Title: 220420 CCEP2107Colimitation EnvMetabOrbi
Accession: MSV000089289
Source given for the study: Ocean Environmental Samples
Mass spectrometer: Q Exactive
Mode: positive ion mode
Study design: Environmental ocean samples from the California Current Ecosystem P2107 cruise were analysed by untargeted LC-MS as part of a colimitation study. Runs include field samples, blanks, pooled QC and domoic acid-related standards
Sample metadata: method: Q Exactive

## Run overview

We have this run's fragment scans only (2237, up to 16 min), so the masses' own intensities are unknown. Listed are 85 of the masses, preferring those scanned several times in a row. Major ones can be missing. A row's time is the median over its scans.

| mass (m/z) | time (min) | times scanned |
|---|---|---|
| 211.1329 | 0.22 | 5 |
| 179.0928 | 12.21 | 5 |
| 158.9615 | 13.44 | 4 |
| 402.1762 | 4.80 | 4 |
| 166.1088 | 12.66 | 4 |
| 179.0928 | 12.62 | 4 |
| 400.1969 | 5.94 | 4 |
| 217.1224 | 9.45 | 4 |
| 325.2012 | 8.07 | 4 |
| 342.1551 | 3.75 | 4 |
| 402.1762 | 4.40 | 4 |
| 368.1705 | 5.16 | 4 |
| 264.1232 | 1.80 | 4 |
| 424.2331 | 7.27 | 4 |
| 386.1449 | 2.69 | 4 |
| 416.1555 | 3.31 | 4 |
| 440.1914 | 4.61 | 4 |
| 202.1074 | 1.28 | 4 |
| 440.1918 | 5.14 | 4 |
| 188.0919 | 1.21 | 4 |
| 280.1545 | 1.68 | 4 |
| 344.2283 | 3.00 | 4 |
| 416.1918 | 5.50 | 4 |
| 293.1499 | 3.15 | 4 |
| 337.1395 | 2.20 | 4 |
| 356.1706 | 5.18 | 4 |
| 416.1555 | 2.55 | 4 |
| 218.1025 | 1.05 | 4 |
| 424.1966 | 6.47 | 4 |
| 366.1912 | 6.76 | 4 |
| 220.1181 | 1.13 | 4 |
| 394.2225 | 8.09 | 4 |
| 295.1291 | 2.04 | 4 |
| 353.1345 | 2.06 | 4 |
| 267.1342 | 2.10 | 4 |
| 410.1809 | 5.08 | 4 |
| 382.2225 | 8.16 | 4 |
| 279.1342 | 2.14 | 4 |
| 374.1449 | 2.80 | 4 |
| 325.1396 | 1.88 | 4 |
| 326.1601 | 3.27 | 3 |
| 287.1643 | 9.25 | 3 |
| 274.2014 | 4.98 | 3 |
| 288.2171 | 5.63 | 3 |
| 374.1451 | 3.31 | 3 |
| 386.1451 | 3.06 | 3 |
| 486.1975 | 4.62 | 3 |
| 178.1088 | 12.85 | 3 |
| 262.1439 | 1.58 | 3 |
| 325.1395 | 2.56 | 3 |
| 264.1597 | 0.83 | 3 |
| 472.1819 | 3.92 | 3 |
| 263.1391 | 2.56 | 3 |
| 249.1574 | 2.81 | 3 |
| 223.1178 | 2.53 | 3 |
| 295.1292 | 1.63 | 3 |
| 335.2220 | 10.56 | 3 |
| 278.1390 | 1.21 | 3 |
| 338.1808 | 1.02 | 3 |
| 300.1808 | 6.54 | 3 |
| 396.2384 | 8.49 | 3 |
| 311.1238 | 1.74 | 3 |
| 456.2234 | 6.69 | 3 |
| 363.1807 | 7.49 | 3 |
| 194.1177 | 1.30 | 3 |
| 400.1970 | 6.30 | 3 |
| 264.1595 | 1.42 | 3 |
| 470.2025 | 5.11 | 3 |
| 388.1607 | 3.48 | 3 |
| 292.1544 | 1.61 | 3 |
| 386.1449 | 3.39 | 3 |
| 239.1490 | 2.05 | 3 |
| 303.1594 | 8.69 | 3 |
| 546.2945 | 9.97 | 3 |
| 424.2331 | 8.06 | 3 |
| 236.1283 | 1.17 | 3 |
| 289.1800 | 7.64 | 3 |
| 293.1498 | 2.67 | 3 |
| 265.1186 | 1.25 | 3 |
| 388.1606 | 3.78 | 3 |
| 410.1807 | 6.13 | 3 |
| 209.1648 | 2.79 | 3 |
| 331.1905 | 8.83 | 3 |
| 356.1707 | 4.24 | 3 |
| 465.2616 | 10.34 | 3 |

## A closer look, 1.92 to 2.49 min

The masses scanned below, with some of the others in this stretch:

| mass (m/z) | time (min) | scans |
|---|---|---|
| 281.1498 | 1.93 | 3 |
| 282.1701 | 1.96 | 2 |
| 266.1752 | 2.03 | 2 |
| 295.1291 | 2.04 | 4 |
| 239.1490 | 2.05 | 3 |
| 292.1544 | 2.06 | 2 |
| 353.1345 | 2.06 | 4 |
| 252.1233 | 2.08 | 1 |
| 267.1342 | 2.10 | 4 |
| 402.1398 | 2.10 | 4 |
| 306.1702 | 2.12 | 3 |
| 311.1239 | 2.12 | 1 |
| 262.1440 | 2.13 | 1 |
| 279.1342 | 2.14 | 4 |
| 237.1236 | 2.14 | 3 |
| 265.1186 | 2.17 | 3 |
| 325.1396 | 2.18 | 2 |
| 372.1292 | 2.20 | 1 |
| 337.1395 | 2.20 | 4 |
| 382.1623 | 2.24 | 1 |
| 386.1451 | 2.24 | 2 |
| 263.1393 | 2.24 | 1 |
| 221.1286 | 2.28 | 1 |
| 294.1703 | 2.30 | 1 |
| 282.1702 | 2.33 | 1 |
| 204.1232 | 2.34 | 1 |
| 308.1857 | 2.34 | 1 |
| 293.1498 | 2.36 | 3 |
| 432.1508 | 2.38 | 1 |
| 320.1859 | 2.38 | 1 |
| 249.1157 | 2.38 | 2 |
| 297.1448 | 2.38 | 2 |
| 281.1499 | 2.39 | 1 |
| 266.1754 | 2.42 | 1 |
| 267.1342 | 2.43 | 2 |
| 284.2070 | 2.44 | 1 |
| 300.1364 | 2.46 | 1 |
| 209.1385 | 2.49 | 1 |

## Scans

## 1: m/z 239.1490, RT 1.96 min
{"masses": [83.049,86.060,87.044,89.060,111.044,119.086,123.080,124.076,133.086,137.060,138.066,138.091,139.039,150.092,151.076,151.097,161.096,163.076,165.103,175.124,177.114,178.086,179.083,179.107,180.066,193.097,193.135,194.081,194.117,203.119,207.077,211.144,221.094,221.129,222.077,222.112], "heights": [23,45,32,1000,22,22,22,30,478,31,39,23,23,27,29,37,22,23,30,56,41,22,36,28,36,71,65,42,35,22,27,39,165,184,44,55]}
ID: By mass alone: 133.086 C6H13O3+, 89.060 C4H9O2+. Commonly read as 133.086 (polyethylene glycol unit), 89.060 (polyethylene glycol unit), though other structures fit. Ranked ion formulas (unconfirmed): C10H23O6+, score 0.41. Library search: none.

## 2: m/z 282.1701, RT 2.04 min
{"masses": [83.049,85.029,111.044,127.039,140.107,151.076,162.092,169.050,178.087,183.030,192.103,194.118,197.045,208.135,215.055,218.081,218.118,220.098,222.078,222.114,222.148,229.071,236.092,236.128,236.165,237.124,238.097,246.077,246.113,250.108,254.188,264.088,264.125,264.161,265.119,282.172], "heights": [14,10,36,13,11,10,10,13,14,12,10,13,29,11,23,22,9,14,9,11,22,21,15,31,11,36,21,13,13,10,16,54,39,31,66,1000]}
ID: Best ion formula, uncertain: C15H24NO4+.

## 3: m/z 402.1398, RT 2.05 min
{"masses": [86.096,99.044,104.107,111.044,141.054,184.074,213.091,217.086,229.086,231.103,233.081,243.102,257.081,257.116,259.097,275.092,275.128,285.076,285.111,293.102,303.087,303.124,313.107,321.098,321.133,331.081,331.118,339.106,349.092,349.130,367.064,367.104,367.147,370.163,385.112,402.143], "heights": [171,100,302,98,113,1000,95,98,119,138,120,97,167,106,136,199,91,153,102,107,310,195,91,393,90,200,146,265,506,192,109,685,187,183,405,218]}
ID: Precursor loses H2O + NH3 to 367.104. Ranked ion formulas (unconfirmed): C17H24NO10+, score 0.69. Assuming C17H24NO10+: assigned ions: 367.104 C17H19O9+, 349.092 C17H17O8+, 331.081 C17H15O7+, 321.098 C16H17O7+, 303.087 C16H15O6+, 293.102 C15H17O6+, 285.076 C16H13O5+, 275.128 C16H19O4+, 275.092 C15H15O5+, 259.097 C15H15O4+, 257.081 C15H13O4+, 243.102 C15H15O3+, 233.081 C13H13O4+, 231.103 C14H15O3+, 229.086 C14H13O3+, 217.086 C13H13O3+, 213.091 C14H13O2+, 141.054 C7H9O3+, 111.044 C6H7O2+, 99.044 C5H7O2+. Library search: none.

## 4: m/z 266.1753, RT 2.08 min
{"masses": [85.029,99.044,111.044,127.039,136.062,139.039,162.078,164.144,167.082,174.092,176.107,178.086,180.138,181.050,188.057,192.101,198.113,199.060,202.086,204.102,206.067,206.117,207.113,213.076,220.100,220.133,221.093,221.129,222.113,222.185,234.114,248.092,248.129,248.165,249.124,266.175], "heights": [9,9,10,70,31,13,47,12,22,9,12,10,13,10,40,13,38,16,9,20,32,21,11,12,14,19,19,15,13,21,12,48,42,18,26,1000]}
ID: Best ion formula, uncertain: C15H24NO3+.

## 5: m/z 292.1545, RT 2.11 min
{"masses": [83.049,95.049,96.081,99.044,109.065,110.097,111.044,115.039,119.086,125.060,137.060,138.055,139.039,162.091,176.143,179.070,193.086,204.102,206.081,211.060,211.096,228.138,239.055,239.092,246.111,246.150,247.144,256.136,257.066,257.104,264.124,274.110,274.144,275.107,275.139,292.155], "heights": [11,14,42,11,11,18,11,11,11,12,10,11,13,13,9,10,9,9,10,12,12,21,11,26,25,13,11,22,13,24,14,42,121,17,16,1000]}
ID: C16H22NO4+; most likely C16H21NO4 as [M+H]+. No structure assigned. Estimated probability 0.84.
Annotated peaks:
  83.049 C5H7O+
  95.049 C6H7O+ loss of C10H15NO3
  96.081 C6H10N+ loss of C10H12O4
  99.044 C5H7O2+ loss of C11H15NO2
  109.065 C7H9O+ loss of C9H13NO3
  110.097 C7H12N+ loss of C9H10O4
  111.044 C6H7O2+ loss of C10H15NO2
  115.039 C5H7O3+ loss of C11H15NO
  119.086 C9H11+ loss of C7H11NO4
  125.060 C7H9O2+ loss of C9H13NO2
  137.060 C8H9O2+ loss of C8H13NO2
  138.055 C7H8NO2+ loss of C9H14O2
  139.039 C7H7O3+ loss of C9H15NO
  162.091 C10H12NO+ loss of C6H10O3
  176.143 C12H18N+ loss of C4H4O4
  179.070 C10H11O3+ loss of C6H11NO
  193.086 C11H13O3+ loss of C5H9NO
  204.102 C12H14NO2+ loss of C4H8O2
  206.081 C11H12NO3+ loss of C5H10O
  211.096 C11H15O4+ loss of C5H7N
  228.138 C15H18NO+ loss of CH2O2 + H2O
  246.150 C15H20NO2+ loss of CH2O2
  264.124 C14H18NO4+ loss of C2H4
  274.144 C16H20NO3+ loss of H2O
  292.155 C16H22NO4+ precursor

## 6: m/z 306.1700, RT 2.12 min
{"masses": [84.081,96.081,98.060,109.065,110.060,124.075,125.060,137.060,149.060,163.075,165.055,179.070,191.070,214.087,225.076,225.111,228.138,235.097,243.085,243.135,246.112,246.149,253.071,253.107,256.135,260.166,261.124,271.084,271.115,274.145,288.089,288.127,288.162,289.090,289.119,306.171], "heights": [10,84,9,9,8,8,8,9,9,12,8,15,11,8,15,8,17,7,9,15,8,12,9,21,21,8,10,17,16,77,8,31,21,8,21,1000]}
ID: [M+H]+ of C17H23NO4; a weak lead is COC1CC=C2CCN3CCCC4(O)COC(=O)C=C4C23C1 or something close to it. Estimated probability 0.50.
Possible structures for C17H23NO4 [M+H]+ (probability):
  COC1CC=C2CCN3CCCC4(O)COC(=O)C=C4C23C1 0.19
  something else 0.81
Annotated peaks:
  84.081 C5H10N+
  96.081 C6H10N+
  98.060 C5H8NO+
  109.065 C7H9O+ loss of C10H15NO3
  110.060 C6H8NO+ loss of C11H16O3
  124.075 C7H10NO+ loss of C10H14O3
  125.060 C7H9O2+ loss of C10H15NO2
  137.060 C8H9O2+ loss of C9H15NO2
  149.060 C9H9O2+ loss of C8H15NO2
  163.075 C10H11O2+ loss of C7H13NO2
  165.055 C9H9O3+ loss of C8H15NO
  179.070 C10H11O3+ loss of C7H13NO
  191.070 C11H11O3+ loss of C6H13NO
  228.138 C15H18NO+ loss of C2H6O3
  235.097 C13H15O4+ loss of C4H9N
  246.112 C14H16NO3+ loss of C3H8O
  246.149 C15H20NO2+ loss of C2H4O2
  274.145 C16H20NO3+ loss of CH4O
  306.171 C17H24NO4+ precursor

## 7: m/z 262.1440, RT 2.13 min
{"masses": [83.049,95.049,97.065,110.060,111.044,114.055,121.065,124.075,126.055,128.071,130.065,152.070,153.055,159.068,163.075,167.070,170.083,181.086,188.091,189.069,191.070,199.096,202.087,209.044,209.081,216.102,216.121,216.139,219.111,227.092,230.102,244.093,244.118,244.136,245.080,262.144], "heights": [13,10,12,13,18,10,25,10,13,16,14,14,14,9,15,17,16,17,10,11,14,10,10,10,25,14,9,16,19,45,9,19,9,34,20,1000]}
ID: Best ion formula, uncertain: C15H20NO3+. Estimated probability 0.72.
Annotated peaks:
  83.049 C5H7O+ loss of C10H13NO2
  95.049 C6H7O+ loss of C9H13NO2
  97.065 C6H9O+ loss of C9H11NO2
  110.060 C6H8NO+ loss of C9H12O2
  111.044 C6H7O2+ loss of C9H13NO
  114.055 C5H8NO2+ loss of C10H12O
  121.065 C8H9O+ loss of C7H11NO2
  124.075 C7H10NO+ loss of C8H10O2
  126.055 C6H8NO2+ loss of C9H12O
  128.071 C6H10NO2+ loss of C9H10O
  130.065 C9H8N+ loss of C6H12O3
  152.070 C8H10NO2+ loss of C7H10O
  153.055 C8H9O3+ loss of C7H11N
  159.068 C10H9NO+•
  163.075 C10H11O2+ loss of C5H9NO
  167.070 C9H11O3+ loss of C6H9N
  181.086 C10H13O3+ loss of C5H7N
  191.070 C11H11O3+ loss of C4H9N
  202.087 C12H12NO2+ loss of C3H8O
  216.102 C13H14NO2+ loss of C2H6O
  216.139 C14H18NO+ loss of CH2O2
  262.144 C15H20NO3+ precursor

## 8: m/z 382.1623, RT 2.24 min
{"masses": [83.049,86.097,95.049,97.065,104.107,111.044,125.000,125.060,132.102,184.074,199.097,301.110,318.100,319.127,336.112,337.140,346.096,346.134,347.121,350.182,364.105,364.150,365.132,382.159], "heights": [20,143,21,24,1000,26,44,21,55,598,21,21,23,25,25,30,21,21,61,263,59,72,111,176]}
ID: Ranked ion formulas (unconfirmed): C15H29NO8P+, score 0.79. The first would be C15H28NO8P as [M+H]+. Assuming C15H29NO8P+: assigned ions: 184.074 C5H15NO4P+, 132.102 C6H14NO2+, 125.000 C2H6O4P+, 104.107 C5H14NO+, 86.097 C5H12N+. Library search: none.

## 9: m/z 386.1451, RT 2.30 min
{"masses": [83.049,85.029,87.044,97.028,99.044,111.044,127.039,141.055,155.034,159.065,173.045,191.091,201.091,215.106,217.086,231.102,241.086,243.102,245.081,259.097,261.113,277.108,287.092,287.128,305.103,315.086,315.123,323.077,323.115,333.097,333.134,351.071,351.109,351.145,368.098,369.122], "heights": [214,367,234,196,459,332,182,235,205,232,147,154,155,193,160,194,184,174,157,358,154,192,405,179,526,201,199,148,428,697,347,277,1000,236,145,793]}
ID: C17H24NO9+; most likely C17H20O9 as [M+NH4]+. No structure assigned. Estimated probability 0.96.
Annotated peaks:
  83.049 C5H7O+
  85.029 C4H5O2+
  87.044 C4H7O2+
  97.028 C5H5O2+
  99.044 C5H7O2+
  111.044 C6H7O2+
  127.039 C6H7O3+
  141.055 C7H9O3+
  155.034 C7H7O4+
  159.065 C7H11O4+
  173.045 C7H9O5+
  191.091 C8H15O5+ loss of C9H9NO4
  201.091 C13H13O2+ loss of C4H11NO7
  215.106 C14H15O2+ loss of C3H9NO7
  217.086 C13H13O3+ loss of C4H11NO6
  231.102 C14H15O3+ loss of C3H9NO6
  241.086 C15H13O3+
  243.102 C15H15O3+
  245.081 C14H13O4+
  259.097 C15H15O4+
  261.113 C15H17O4+ loss of C2H7NO5
  277.108 C15H17O5+ loss of C2H7NO4
  287.092 C16H15O5+
  305.103 C16H17O6+
  315.086 C17H15O6+
  323.077 C15H15O8+
  333.097 C17H17O7+ loss of 2 H2O + NH3

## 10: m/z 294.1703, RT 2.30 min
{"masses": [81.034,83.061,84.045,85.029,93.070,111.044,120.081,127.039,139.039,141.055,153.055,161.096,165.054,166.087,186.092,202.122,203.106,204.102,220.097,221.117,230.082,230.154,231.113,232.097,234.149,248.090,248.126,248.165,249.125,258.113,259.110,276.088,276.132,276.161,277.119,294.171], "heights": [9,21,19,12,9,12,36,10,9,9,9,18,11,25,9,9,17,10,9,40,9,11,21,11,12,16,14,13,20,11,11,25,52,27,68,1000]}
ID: Best ion formula, uncertain: C16H24NO4+.

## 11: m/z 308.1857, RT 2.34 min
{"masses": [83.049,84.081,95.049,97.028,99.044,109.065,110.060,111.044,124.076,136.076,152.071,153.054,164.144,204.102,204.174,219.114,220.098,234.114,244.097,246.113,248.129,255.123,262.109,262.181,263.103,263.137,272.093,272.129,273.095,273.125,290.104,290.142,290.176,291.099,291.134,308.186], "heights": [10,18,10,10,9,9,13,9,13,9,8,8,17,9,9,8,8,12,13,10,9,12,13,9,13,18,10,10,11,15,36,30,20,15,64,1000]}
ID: Best ion formula, uncertain: C17H26NO4+.

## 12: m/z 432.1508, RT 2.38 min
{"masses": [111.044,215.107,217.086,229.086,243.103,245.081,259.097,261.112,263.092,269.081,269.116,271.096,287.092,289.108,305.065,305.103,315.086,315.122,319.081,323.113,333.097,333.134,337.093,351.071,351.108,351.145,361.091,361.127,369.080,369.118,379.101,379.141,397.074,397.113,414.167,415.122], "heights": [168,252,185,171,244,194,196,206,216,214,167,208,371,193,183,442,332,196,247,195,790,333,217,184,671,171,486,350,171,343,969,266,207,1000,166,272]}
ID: C18H26NO11+; most likely C18H22O11 as [M+NH4]+. No structure assigned. Estimated probability 0.88.
Annotated peaks:
  111.044 C6H7O2+
  215.107 C14H15O2+
  217.086 C13H13O3+
  229.086 C14H13O3+
  243.103 C15H15O3+
  259.097 C15H15O4+
  261.112 C15H17O4+ loss of C3H9NO7
  263.092 C14H15O5+ loss of C4H11NO6
  269.081 C16H13O4+
  271.096 C16H15O4+
  287.092 C16H15O5+
  289.108 C16H17O5+
  305.103 C16H17O6+
  315.086 C17H15O6+
  319.081 C16H15O7+
  323.113 C16H19O7+ loss of C2H7NO4
  333.097 C17H17O7+
  337.093 C16H17O8+
  351.071 C16H15O9+
  351.108 C17H19O8+
  369.118 C17H21O9+ loss of CH5NO2
  397.113 C18H21O10+ loss of H2O + NH3

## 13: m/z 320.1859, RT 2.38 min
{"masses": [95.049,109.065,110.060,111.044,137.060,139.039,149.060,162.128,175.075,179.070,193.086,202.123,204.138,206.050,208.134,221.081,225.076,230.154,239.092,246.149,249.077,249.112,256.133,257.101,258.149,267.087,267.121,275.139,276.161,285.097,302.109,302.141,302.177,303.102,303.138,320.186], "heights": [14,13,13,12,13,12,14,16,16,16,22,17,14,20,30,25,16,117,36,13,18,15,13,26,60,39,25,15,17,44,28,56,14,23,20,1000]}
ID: Best ion formula, uncertain: C18H26NO4+. Estimated probability 0.76.
Annotated peaks:
  95.049 C6H7O+
  109.065 C7H9O+
  110.060 C6H8NO+
  111.044 C6H7O2+
  137.060 C8H9O2+ loss of C10H17NO2
  139.039 C7H7O3+ loss of C11H19NO
  149.060 C9H9O2+ loss of C9H17NO2
  162.128 C11H16N+ loss of C7H10O4
  175.075 C11H11O2+ loss of C7H15NO2
  179.070 C10H11O3+ loss of C8H15NO
  193.086 C11H13O3+ loss of C7H13NO
  202.123 C13H16NO+ loss of C5H10O3
  204.138 C13H18NO+ loss of C5H8O3
  208.134 C12H18NO2+ loss of C6H8O2
  221.081 C12H13O4+ loss of C6H13N
  230.154 C15H20NO+ loss of C3H6O3
  246.149 C15H20NO2+ loss of C3H6O2
  249.112 C14H17O4+ loss of C4H9N
  256.133 C16H18NO2+
  258.149 C16H20NO2+ loss of C2H6O2
  276.161 C16H22NO3+ loss of C2H4O
  320.186 C18H26NO4+ precursor

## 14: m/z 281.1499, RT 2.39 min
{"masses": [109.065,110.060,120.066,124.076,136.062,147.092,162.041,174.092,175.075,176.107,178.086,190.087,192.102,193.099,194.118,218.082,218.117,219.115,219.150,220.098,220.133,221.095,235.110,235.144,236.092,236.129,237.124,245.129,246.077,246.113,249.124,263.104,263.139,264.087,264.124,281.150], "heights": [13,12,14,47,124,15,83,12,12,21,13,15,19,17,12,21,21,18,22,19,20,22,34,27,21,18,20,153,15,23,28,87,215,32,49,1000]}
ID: Best ion formula, uncertain: C14H21N2O4+. Estimated probability 0.57.
Annotated peaks:
  109.065 C7H9O+ loss of C7H12N2O3
  110.060 C6H8NO+ loss of C8H13NO3
  120.066 C4H10NO3+ loss of C10H11NO
  124.076 C7H10NO+ loss of C7H11NO3
  147.092 C9H11N2+ loss of C5H10O4
  174.092 C11H12NO+ loss of C3H9NO3
  175.075 C11H11O2+ loss of C3H10N2O2
  176.107 C11H14NO+ loss of C3H7NO3
  178.086 C10H12NO2+ loss of C4H9NO2
  190.087 C11H12NO2+ loss of C3H9NO2
  192.102 C11H14NO2+ loss of C3H7NO2
  194.118 C11H16NO2+ loss of C3H5NO2
  218.082 C12H12NO3+
  218.117 C13H16NO2+ loss of CH5NO2
  219.150 C13H19N2O+ loss of CH2O3
  220.098 C12H14NO3+ loss of C2H7NO
  220.133 C13H18NO2+ loss of CH3NO2
  235.144 C13H19N2O2+ loss of CH2O2
  236.092 C12H14NO4+ loss of C2H7N
  236.129 C13H18NO3+ loss of CH3NO
  237.124 C12H17N2O3+ loss of C2H4O
  245.129 C14H17N2O2+ loss of 2 H2O
  246.113 C14H16NO3+ loss of H2O + NH3
  249.124 C13H17N2O3+ loss of CH4O
  263.139 C14H19N2O3+ loss of H2O
  264.124 C14H18NO4+ loss of NH3
  281.150 C14H21N2O4+ precursor

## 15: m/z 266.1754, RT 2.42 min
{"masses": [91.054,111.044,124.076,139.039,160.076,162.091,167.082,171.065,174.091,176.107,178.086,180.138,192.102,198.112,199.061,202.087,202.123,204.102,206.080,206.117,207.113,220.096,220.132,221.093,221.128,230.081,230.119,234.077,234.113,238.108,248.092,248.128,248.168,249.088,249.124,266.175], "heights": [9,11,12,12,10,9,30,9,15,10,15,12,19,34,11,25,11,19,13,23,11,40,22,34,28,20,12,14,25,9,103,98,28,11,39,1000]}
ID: The ion is C15H24NO3+.

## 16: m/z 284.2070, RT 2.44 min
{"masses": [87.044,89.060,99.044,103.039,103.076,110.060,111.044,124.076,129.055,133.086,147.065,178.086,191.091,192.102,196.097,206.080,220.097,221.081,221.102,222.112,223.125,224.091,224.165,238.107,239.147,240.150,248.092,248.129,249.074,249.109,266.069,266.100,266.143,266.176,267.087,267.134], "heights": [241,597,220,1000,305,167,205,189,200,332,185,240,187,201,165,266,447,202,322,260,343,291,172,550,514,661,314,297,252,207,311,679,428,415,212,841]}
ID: The ion is C12H30NO6+. A better scan would help confirm this.

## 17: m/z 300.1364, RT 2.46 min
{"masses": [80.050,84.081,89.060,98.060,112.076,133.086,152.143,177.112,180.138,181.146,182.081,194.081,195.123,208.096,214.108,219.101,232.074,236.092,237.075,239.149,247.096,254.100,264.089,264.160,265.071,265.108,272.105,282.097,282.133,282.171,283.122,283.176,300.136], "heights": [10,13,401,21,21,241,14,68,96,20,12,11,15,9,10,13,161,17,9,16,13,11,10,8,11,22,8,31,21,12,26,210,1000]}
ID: Precursor loses C5H8 to 232.074. By mass alone: 133.086 C6H13O3+, 112.076 C6H10NO+, 98.060 C5H8NO+, 89.060 C4H9O2+. Commonly read as 133.086 (polyethylene glycol unit), 89.060 (polyethylene glycol unit), though other structures fit. No formula scored well. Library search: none.

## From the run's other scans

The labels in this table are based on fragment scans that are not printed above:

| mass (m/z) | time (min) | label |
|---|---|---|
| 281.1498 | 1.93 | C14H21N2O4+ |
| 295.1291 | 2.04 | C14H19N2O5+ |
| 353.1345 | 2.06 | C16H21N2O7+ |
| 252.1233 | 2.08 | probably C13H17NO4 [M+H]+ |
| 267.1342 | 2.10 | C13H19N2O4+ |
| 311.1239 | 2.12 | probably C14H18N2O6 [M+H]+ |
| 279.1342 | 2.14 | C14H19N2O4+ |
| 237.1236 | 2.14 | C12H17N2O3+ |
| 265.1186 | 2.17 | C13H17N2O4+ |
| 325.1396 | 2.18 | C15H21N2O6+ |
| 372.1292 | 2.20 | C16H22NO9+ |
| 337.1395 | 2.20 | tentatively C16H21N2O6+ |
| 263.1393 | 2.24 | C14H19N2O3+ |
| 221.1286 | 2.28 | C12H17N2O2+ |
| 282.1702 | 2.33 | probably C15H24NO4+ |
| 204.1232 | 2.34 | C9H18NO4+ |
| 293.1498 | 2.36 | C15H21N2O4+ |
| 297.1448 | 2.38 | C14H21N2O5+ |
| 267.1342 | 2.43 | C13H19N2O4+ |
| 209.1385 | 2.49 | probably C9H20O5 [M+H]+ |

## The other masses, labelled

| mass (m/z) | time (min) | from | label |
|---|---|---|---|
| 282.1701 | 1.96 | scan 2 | tentatively C15H24NO4+ |
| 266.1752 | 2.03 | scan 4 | tentatively C15H24NO3+ |
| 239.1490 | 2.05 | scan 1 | unknown |
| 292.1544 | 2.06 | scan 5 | probably C16H21NO4 [M+H]+ |
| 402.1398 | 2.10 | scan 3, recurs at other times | unknown (perhaps background, or a peak's tail) |
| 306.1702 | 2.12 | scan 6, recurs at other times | tentatively COC1CC=C2CCN3CCCC4(O)COC(=O)C=C4C23C1 or an isomer, C17H23NO4 [M+H]+ (perhaps background, or a peak's tail) |
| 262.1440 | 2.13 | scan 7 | tentatively C15H20NO3+ |
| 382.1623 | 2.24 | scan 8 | unknown |
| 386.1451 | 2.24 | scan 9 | probably C17H20O9 [M+NH4]+ |
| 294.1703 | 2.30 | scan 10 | tentatively C16H24NO4+ |
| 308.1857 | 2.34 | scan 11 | tentatively C17H26NO4+ |
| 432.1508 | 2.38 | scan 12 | probably C18H22O11 [M+NH4]+ |
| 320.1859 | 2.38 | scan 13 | tentatively C18H26NO4+ |
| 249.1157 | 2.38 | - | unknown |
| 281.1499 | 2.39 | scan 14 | tentatively C14H21N2O4+ |
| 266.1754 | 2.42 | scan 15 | probably C15H24NO3+ |
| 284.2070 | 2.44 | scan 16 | probably C12H30NO6+ |
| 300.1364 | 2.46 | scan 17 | unknown |